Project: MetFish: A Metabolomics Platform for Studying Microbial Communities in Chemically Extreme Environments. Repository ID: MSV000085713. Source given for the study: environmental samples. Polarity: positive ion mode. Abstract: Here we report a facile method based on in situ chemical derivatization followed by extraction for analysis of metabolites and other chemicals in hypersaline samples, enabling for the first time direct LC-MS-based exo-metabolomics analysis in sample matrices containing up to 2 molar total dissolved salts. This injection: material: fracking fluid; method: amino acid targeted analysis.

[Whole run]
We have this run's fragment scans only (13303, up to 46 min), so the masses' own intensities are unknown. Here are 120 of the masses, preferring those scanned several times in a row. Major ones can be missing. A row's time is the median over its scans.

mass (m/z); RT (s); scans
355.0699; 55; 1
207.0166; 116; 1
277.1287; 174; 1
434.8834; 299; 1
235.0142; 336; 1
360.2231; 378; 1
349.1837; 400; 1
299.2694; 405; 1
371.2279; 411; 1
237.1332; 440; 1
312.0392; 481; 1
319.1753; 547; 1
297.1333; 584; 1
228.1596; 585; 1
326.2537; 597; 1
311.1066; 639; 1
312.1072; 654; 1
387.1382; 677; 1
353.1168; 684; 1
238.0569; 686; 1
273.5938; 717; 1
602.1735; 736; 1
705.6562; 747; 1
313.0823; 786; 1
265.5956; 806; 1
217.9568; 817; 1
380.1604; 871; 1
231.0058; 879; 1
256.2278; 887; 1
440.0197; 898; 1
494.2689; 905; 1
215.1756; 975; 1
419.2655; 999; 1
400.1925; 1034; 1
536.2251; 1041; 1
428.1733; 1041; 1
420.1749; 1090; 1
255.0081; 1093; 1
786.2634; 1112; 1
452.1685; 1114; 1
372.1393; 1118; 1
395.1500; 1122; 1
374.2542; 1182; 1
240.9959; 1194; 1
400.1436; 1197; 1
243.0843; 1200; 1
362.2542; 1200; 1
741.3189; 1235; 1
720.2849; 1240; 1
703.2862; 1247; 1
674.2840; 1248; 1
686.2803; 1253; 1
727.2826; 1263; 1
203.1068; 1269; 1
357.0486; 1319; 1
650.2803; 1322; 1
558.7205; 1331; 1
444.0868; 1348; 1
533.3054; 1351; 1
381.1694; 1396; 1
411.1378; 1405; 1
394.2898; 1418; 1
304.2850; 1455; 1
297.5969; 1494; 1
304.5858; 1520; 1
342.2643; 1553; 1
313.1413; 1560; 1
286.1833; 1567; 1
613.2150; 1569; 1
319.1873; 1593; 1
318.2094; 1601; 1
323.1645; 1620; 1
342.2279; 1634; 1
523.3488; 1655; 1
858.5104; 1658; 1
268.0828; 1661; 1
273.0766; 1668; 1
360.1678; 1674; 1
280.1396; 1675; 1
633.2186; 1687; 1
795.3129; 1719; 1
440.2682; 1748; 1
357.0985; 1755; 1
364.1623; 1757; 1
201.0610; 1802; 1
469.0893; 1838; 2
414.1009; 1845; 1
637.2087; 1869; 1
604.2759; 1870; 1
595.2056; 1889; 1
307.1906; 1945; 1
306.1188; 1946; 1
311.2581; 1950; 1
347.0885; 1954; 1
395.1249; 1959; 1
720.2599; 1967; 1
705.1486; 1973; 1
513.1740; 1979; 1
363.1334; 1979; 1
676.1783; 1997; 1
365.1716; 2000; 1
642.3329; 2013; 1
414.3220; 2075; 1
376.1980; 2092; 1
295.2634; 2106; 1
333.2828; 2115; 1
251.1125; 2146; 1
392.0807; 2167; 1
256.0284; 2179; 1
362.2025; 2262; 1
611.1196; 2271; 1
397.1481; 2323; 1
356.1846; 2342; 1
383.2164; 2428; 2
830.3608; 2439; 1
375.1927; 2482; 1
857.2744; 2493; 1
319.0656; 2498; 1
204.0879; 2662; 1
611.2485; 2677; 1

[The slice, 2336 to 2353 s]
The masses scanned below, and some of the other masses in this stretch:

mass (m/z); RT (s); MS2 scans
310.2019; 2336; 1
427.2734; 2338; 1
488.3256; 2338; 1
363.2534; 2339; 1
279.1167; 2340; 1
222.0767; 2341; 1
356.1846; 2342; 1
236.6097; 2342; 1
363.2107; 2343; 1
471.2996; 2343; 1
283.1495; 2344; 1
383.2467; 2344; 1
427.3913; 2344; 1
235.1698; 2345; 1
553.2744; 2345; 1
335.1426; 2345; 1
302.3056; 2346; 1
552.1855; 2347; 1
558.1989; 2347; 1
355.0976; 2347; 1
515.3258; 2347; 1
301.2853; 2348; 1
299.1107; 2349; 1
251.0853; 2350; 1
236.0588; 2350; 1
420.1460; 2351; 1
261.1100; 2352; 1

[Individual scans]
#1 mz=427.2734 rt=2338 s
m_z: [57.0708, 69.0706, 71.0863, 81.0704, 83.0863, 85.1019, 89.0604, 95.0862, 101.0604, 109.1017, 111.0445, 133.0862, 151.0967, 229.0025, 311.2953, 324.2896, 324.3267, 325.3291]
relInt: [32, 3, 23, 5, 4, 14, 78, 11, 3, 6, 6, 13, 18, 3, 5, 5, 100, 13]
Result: Ion formula probably C20H43O7S+. Likely class: Organic sulfuric acids and derivatives.
Peaks:
57.0708: C4H9+
71.0863: C5H11+
81.0704: C6H9+
85.1019: C6H13+
89.0604: C4H9O2+
95.0862: C7H11+
109.1017: C8H13+
111.0445: C6H7O2+
133.0862: C6H13O3+
151.0967: C6H15O4+

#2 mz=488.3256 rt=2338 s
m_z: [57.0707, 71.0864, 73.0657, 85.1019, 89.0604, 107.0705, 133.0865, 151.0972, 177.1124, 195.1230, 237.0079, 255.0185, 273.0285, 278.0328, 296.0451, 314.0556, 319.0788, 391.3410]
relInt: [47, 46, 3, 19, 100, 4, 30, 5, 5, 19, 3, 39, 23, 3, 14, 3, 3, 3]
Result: [M+NH4]+ of C22H46O8S; a weak lead is CCCCCCCCCCCCCCOCCOCCOCCOCCOS(=O)(=O)O or something close to it. Likely class: Organic sulfuric acids and derivatives.
Peaks:
57.0707: C4H9+
71.0864: C5H11+
85.1019: C6H13+
89.0604: C4H9O2+
107.0705: C4H11O3+
133.0865: C6H13O3+
151.0972: C6H15O4+
177.1124: C8H17O4+
195.1230: C8H19O5+
Possible structures for C22H46O8S [M+NH4]+ (probability):
CCCCCCCCCCCCCCOCCOCCOCCOCCOS(=O)(=O)O: 0.36
other: 0.64

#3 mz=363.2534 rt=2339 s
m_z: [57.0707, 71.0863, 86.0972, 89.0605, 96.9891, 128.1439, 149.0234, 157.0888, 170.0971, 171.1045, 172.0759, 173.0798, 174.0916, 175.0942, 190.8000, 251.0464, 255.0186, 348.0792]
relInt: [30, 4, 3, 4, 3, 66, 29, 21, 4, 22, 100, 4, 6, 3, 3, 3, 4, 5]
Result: Ion formula probably C22H35O4+.

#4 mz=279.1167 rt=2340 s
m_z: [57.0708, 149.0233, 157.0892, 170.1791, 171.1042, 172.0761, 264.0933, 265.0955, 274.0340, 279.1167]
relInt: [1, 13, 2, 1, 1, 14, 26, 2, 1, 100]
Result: Ion C14H19N2O2S+, likely [M+H]+ of C14H18N2O2S; structure open. Likely class: Naphthalenes.
Peaks:
57.0708: C4H9+
172.0761: C11H10NO+
264.0933: C13H16N2O2S+•
279.1167: precursor
Possible structures for C14H18N2O2S [M+H]+ (probability):
5-(dimethylamino)-N,N-dimethylnaphthalene-1-sulfonamide, CN(C)c1cccc2c(S(=O)(=O)N(C)C)cccc12: 0.21
5-(dimethylamino)-N-ethylnaphthalene-1-sulfonamide, CCNS(=O)(=O)c1cccc2c(N(C)C)cccc12: 0.17
other: 0.62

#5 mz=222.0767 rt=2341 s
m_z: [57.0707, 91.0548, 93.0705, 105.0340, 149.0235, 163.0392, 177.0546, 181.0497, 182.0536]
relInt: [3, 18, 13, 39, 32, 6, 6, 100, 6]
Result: Ion formula probably C11H12NO4+. The call may need more than this one scan.
Peaks:
91.0548: C7H7+
93.0705: C7H9+
105.0340: C7H5O+
149.0235: C8H5O3+
163.0392: C9H7O3+
177.0546: C10H9O3+
181.0497: C9H9O4+

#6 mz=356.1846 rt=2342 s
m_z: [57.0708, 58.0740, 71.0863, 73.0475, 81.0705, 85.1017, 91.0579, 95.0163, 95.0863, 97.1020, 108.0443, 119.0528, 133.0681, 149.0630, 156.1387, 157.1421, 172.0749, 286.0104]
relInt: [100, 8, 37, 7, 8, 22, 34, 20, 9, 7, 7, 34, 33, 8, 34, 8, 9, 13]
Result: Low-mass fragments fit 97.1020 C7H13+, 95.0863 C7H11+, 85.1017 C6H13+, 81.0705 C6H9+, 71.0863 C5H11+, 57.0708 C4H9+.

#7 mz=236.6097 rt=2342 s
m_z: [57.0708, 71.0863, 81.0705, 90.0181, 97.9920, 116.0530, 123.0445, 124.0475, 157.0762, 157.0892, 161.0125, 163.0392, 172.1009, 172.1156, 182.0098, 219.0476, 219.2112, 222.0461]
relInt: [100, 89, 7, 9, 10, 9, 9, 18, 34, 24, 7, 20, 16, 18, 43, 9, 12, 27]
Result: No confident match or formula.

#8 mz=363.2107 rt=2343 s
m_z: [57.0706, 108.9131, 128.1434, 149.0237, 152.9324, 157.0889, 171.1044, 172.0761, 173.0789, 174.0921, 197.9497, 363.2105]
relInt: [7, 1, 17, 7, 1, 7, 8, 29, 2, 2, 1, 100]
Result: [M+H]+ of C20H30N2O2S; a weak lead is N,N-dibutyl-5-(dimethylamino)naphthalene-1-sulfonamide, CCCCN(CCCC)S(=O)(=O)c1cccc2c(N(C)C)cccc12 or something close to it.
Peaks:
57.0706: C4H9+
128.1434: C8H18N+
157.0889: C11H11N+•
172.0761: C11H10NO+
363.2105: precursor
Possible structures for C20H30N2O2S [M+H]+ (probability):
N,N-dibutyl-5-(dimethylamino)naphthalene-1-sulfonamide, CCCCN(CCCC)S(=O)(=O)c1cccc2c(N(C)C)cccc12: 0.18
5-(dimethylamino)-N-octylnaphthalene-1-sulfonamide, CCCCCCCCNS(=O)(=O)c1cccc2c(N(C)C)cccc12: 0.08
other: 0.74

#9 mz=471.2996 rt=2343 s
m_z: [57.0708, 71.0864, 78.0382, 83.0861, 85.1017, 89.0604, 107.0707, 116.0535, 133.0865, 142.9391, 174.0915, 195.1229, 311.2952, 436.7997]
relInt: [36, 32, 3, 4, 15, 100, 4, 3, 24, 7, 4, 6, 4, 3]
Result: [M+H]+ of C22H46O8S; a weak lead is CCCCCCCCCCCCCCOCCOCCOCCOCCOS(=O)(=O)O or something close to it.
Peaks:
57.0708: C4H9+
71.0864: C5H11+
85.1017: C6H13+
89.0604: C4H9O2+
107.0707: C4H11O3+
133.0865: C6H13O3+
195.1229: C8H19O5+
Possible structures for C22H46O8S [M+H]+ (probability):
CCCCCCCCCCCCCCOCCOCCOCCOCCOS(=O)(=O)O: 0.29
other: 0.71

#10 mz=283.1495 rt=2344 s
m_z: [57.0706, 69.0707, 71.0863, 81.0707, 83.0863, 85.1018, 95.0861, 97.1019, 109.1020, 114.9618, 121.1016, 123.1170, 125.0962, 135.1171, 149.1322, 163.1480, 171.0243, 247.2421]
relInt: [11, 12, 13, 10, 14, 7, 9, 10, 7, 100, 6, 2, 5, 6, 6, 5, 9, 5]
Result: Ion C12H28O3PS+, likely [M+H]+ of C12H27O3PS; structure open.
Peaks:
57.0706: C4H9+
69.0707: C5H9+
71.0863: C5H11+
81.0707: C6H9+
83.0863: C6H11+
85.1018: C6H13+
95.0861: C7H11+
97.1019: C7H13+
109.1020: C8H13+
114.9618: H4O3PS+
121.1016: C9H13+
135.1171: C10H15+
171.0243: C4H12O3PS+

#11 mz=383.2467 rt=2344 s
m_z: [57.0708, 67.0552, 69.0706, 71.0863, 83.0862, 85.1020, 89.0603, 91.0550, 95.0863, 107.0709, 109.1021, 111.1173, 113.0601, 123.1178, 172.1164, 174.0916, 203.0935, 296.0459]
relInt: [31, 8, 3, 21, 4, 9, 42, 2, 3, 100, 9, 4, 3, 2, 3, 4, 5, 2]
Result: [M+H]+ of C18H38O6S; a weak lead is 2-(2-tetradecoxyethoxy)ethyl hydrogen sulfate, CCCCCCCCCCCCCCOCCOCCOS(=O)(=O)O or something close to it. Likely class: Organic sulfuric acids and derivatives.
Peaks:
57.0708: C4H9+
67.0552: C5H7+
71.0863: C5H11+
83.0862: C6H11+
85.1020: C6H13+
89.0603: C4H9O2+
107.0709: C4H11O3+
109.1021: C8H13+
Possible structures for C18H38O6S [M+H]+ (probability):
2-(2-tetradecoxyethoxy)ethyl hydrogen sulfate, CCCCCCCCCCCCCCOCCOCCOS(=O)(=O)O: 0.38
other: 0.62

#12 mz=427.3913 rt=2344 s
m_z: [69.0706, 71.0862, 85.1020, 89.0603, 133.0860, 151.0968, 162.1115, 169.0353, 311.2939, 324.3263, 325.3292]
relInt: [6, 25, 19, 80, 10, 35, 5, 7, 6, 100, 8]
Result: Ion formula C25H51N2O3+; adduct and structure open.

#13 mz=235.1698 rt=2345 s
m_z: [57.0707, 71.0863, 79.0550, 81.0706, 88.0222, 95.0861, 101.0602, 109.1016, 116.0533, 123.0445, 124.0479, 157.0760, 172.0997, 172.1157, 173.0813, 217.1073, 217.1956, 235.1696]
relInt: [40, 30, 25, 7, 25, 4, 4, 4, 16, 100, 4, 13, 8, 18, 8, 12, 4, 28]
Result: Ion C15H23O2+, likely [M+H]+ of C15H22O2; structure open. Likely class: Benzene and substituted derivatives.
Peaks:
57.0707: C4H9+
71.0863: C5H11+
79.0550: C6H7+
81.0706: C6H9+
123.0445: C7H7O2+
235.1696: precursor
Possible structures for C15H22O2 [M+H]+ (probability):
Octyl benzoate, CCCCCCCCOC(=O)c1ccccc1: 0.31
2-Ethylhexyl benzoate, CCCCC(CC)COC(=O)c1ccccc1: 0.25
5-methylheptyl benzoate, CCC(C)CCCCOC(=O)c1ccccc1: 0.04
other: 0.40

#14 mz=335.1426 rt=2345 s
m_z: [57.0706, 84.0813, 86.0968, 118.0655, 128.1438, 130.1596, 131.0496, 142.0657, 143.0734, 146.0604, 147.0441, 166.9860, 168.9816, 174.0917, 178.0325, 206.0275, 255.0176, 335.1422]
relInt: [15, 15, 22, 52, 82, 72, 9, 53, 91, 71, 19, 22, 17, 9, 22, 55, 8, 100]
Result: Formula candidates: C17H23N2O3S+ 0.58. Top candidate: [M+H]+ of C17H22N2O3S. If C17H23N2O3S+: fragments: 206.0275 C10H8NO2S+, 178.0325 C9H8NOS+, 147.0441 C9H7O2+, 146.0604 C9H8NO+, 142.0657 C10H8N+, 131.0496 C9H7O+, 128.1438 C8H18N+, 118.0655 C8H8N+, 86.0968 C5H12N+, 84.0813 C5H10N+, 57.0706 C4H9+.

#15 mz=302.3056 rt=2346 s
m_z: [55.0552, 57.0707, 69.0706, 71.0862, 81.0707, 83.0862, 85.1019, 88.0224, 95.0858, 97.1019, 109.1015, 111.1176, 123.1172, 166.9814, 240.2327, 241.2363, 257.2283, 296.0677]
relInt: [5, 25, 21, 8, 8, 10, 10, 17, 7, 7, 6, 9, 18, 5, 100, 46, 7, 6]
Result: Ion formula probably C18H40NO2+.
Peaks:
55.0552: C4H7+
57.0707: C4H9+
69.0706: C5H9+
71.0862: C5H11+
81.0707: C6H9+
83.0862: C6H11+
85.1019: C6H13+
95.0858: C7H11+
97.1019: C7H13+
109.1015: C8H13+
111.1176: C8H15+
123.1172: C9H15+
240.2327: C15H30NO+

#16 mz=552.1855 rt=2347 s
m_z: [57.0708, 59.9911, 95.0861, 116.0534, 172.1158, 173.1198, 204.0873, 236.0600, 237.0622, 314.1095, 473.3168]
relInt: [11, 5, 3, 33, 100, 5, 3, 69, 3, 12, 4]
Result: Low-mass fragments fit 57.0708 C4H9+. Formula candidates: C33H30NO5S+ 0.24.

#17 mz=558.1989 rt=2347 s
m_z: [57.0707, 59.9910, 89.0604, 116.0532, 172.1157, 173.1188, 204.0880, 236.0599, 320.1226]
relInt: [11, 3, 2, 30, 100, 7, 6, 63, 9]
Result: Low-mass fragments fit 57.0707 C4H9+. Formula candidates: C29H36NO6S2+ 0.25.

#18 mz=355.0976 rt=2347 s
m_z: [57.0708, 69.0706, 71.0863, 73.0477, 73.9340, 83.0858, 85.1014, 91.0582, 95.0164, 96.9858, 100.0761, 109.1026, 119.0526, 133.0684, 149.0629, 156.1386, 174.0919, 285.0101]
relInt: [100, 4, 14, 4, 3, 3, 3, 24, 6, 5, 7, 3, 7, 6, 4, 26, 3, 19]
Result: Low-mass fragments fit 100.0761 C5H10NO+, 71.0863 C5H11+, 57.0708 C4H9+. Formula candidates: C15H19N2O6S+ 0.09.

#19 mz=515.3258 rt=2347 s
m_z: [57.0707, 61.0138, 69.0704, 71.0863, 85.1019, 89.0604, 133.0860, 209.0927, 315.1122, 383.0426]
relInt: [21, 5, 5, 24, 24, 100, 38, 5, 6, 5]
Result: Low-mass fragments fit 89.0604 C4H9O2+, 85.1019 C6H13+, 71.0863 C5H11+, 57.0707 C4H9+. Formula candidates: C24H51O9S+ 0.36.

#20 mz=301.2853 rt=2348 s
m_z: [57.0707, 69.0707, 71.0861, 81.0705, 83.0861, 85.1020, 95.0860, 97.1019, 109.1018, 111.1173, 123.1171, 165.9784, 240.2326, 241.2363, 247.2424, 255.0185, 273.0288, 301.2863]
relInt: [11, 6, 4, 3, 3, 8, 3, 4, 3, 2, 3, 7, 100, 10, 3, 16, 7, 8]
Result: [M+H]+ of C17H36N2O2; a weak lead is lauramidopropyl dimethylamine oxide, CCCCCCCCCCCC(=O)NCCC[N+](C)(C)[O-] or something close to it. Likely class: Fatty Acyls.
Peaks:
57.0707: C4H9+
69.0707: C5H9+
85.1020: C6H13+
240.2326: C15H30NO+
301.2863: precursor
Possible structures for C17H36N2O2 [M+H]+ (probability):
lauramidopropyl dimethylamine oxide, CCCCCCCCCCCC(=O)NCCC[N+](C)(C)[O-]: 0.41
other: 0.59

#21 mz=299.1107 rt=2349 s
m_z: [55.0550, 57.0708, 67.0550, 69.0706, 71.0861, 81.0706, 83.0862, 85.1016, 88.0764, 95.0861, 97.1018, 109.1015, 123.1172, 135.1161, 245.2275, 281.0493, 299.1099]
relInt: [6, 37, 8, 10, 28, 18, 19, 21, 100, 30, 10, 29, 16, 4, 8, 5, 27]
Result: Ion formula probably C12H20NaO7+. The call may need more than this one scan.
Peaks:
55.0550: C4H7+
57.0708: C4H9+
67.0550: C5H7+
69.0706: C5H9+
71.0861: C5H11+
81.0706: C6H9+
83.0862: C6H11+
85.1016: C6H13+
95.0861: C7H11+
97.1018: C7H13+
109.1015: C8H13+
123.1172: C9H15+
299.1099: precursor
Possible structures for C12H20O7 [M+Na]+ (probability):
Triethyl citrate, CCOC(=O)CC(O)(CC(=O)OCC)C(=O)OCC: 0.31
other: 0.69

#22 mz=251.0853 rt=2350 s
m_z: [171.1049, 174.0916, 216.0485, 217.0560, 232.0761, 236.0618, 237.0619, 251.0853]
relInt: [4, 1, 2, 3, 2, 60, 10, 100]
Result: [M+H]+ of C12H14N2O2S: Dansylamide, CN(C)c1cccc2c(S(N)(=O)=O)cccc12, or an isomer much like it.
Peaks:
236.0618: C11H12N2O2S+•
251.0853: precursor
Possible structures for C12H14N2O2S [M+H]+ (probability):
Dansylamide, CN(C)c1cccc2c(S(N)(=O)=O)cccc12: 0.48
other: 0.52

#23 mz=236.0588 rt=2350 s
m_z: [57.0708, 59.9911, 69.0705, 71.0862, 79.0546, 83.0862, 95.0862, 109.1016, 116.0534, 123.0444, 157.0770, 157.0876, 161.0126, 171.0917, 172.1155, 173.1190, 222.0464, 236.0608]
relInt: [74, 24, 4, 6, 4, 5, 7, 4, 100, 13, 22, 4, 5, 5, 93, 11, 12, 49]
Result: Low-mass fragments fit 157.0770 C10H9N2+, 95.0862 C7H11+, 71.0862 C5H11+, 57.0708 C4H9+.

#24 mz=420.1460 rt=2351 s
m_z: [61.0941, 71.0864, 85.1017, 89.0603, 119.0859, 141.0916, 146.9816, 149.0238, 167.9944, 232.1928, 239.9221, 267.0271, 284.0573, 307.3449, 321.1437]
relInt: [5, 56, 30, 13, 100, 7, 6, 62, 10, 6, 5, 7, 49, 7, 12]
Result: Low-mass fragments fit 141.0916 C8H13O2+, 119.0859 C9H11+, 89.0603 C4H9O2+, 85.1017 C6H13+, 71.0864 C5H11+.

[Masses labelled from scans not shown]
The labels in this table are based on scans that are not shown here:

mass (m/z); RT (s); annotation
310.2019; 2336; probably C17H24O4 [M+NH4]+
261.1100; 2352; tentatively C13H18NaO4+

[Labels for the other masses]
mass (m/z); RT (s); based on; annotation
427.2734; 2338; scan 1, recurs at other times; tentatively C20H43O7S+ (perhaps background, or a peak's tail)
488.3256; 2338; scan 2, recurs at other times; tentatively CCCCCCCCCCCCCCOCCOCCOCCOCCOS(=O)(=O)O or an isomer, C22H46O8S [M+NH4]+, usually a lab contaminant (perhaps background, or a peak's tail)
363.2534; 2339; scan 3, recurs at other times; tentatively C22H35O4+ (perhaps background, or a peak's tail)
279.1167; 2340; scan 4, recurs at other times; probably C14H18N2O2S [M+H]+ (perhaps background, or a peak's tail)
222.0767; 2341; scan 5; tentatively C11H12NO4+
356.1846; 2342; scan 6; unlabelled
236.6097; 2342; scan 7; unlabelled
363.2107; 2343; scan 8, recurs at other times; tentatively N,N-dibutyl-5-(dimethylamino)naphthalene-1-sulfonamide or an isomer, C20H30N2O2S [M+H]+ (perhaps background, or a peak's tail)
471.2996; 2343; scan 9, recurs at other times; tentatively CCCCCCCCCCCCCCOCCOCCOCCOCCOS(=O)(=O)O or an isomer, C22H46O8S [M+H]+, usually a lab contaminant (perhaps background, or a peak's tail)
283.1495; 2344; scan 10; probably C12H27O3PS [M+H]+
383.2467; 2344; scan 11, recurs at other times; tentatively 2-(2-tetradecoxyethoxy)ethyl hydrogen sulfate or an isomer, C18H38O6S [M+H]+, usually a lab contaminant (perhaps background, or a peak's tail)
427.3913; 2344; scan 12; probably C25H51N2O3+
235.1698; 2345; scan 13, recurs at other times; probably C15H22O2 [M+H]+ (perhaps background, or a peak's tail)
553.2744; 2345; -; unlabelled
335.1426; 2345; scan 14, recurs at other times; unlabelled (perhaps background, or a peak's tail)
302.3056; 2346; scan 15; tentatively C18H40NO2+
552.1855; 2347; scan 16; unlabelled
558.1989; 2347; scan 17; unlabelled
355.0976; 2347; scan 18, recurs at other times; unlabelled (perhaps background, or a peak's tail)
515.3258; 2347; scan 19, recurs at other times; unlabelled (perhaps background, or a peak's tail)
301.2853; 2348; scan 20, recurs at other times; tentatively lauramidopropyl dimethylamine oxide or an isomer, C17H36N2O2 [M+H]+, usually a lab contaminant (perhaps background, or a peak's tail)
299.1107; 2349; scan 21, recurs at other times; tentatively C12H20NaO7+ (perhaps background, or a peak's tail)
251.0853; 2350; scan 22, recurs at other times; Dansylamide or an isomer, C12H14N2O2S [M+H]+ (perhaps background, or a peak's tail)
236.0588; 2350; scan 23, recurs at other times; unlabelled (perhaps background, or a peak's tail)
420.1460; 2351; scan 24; unlabelled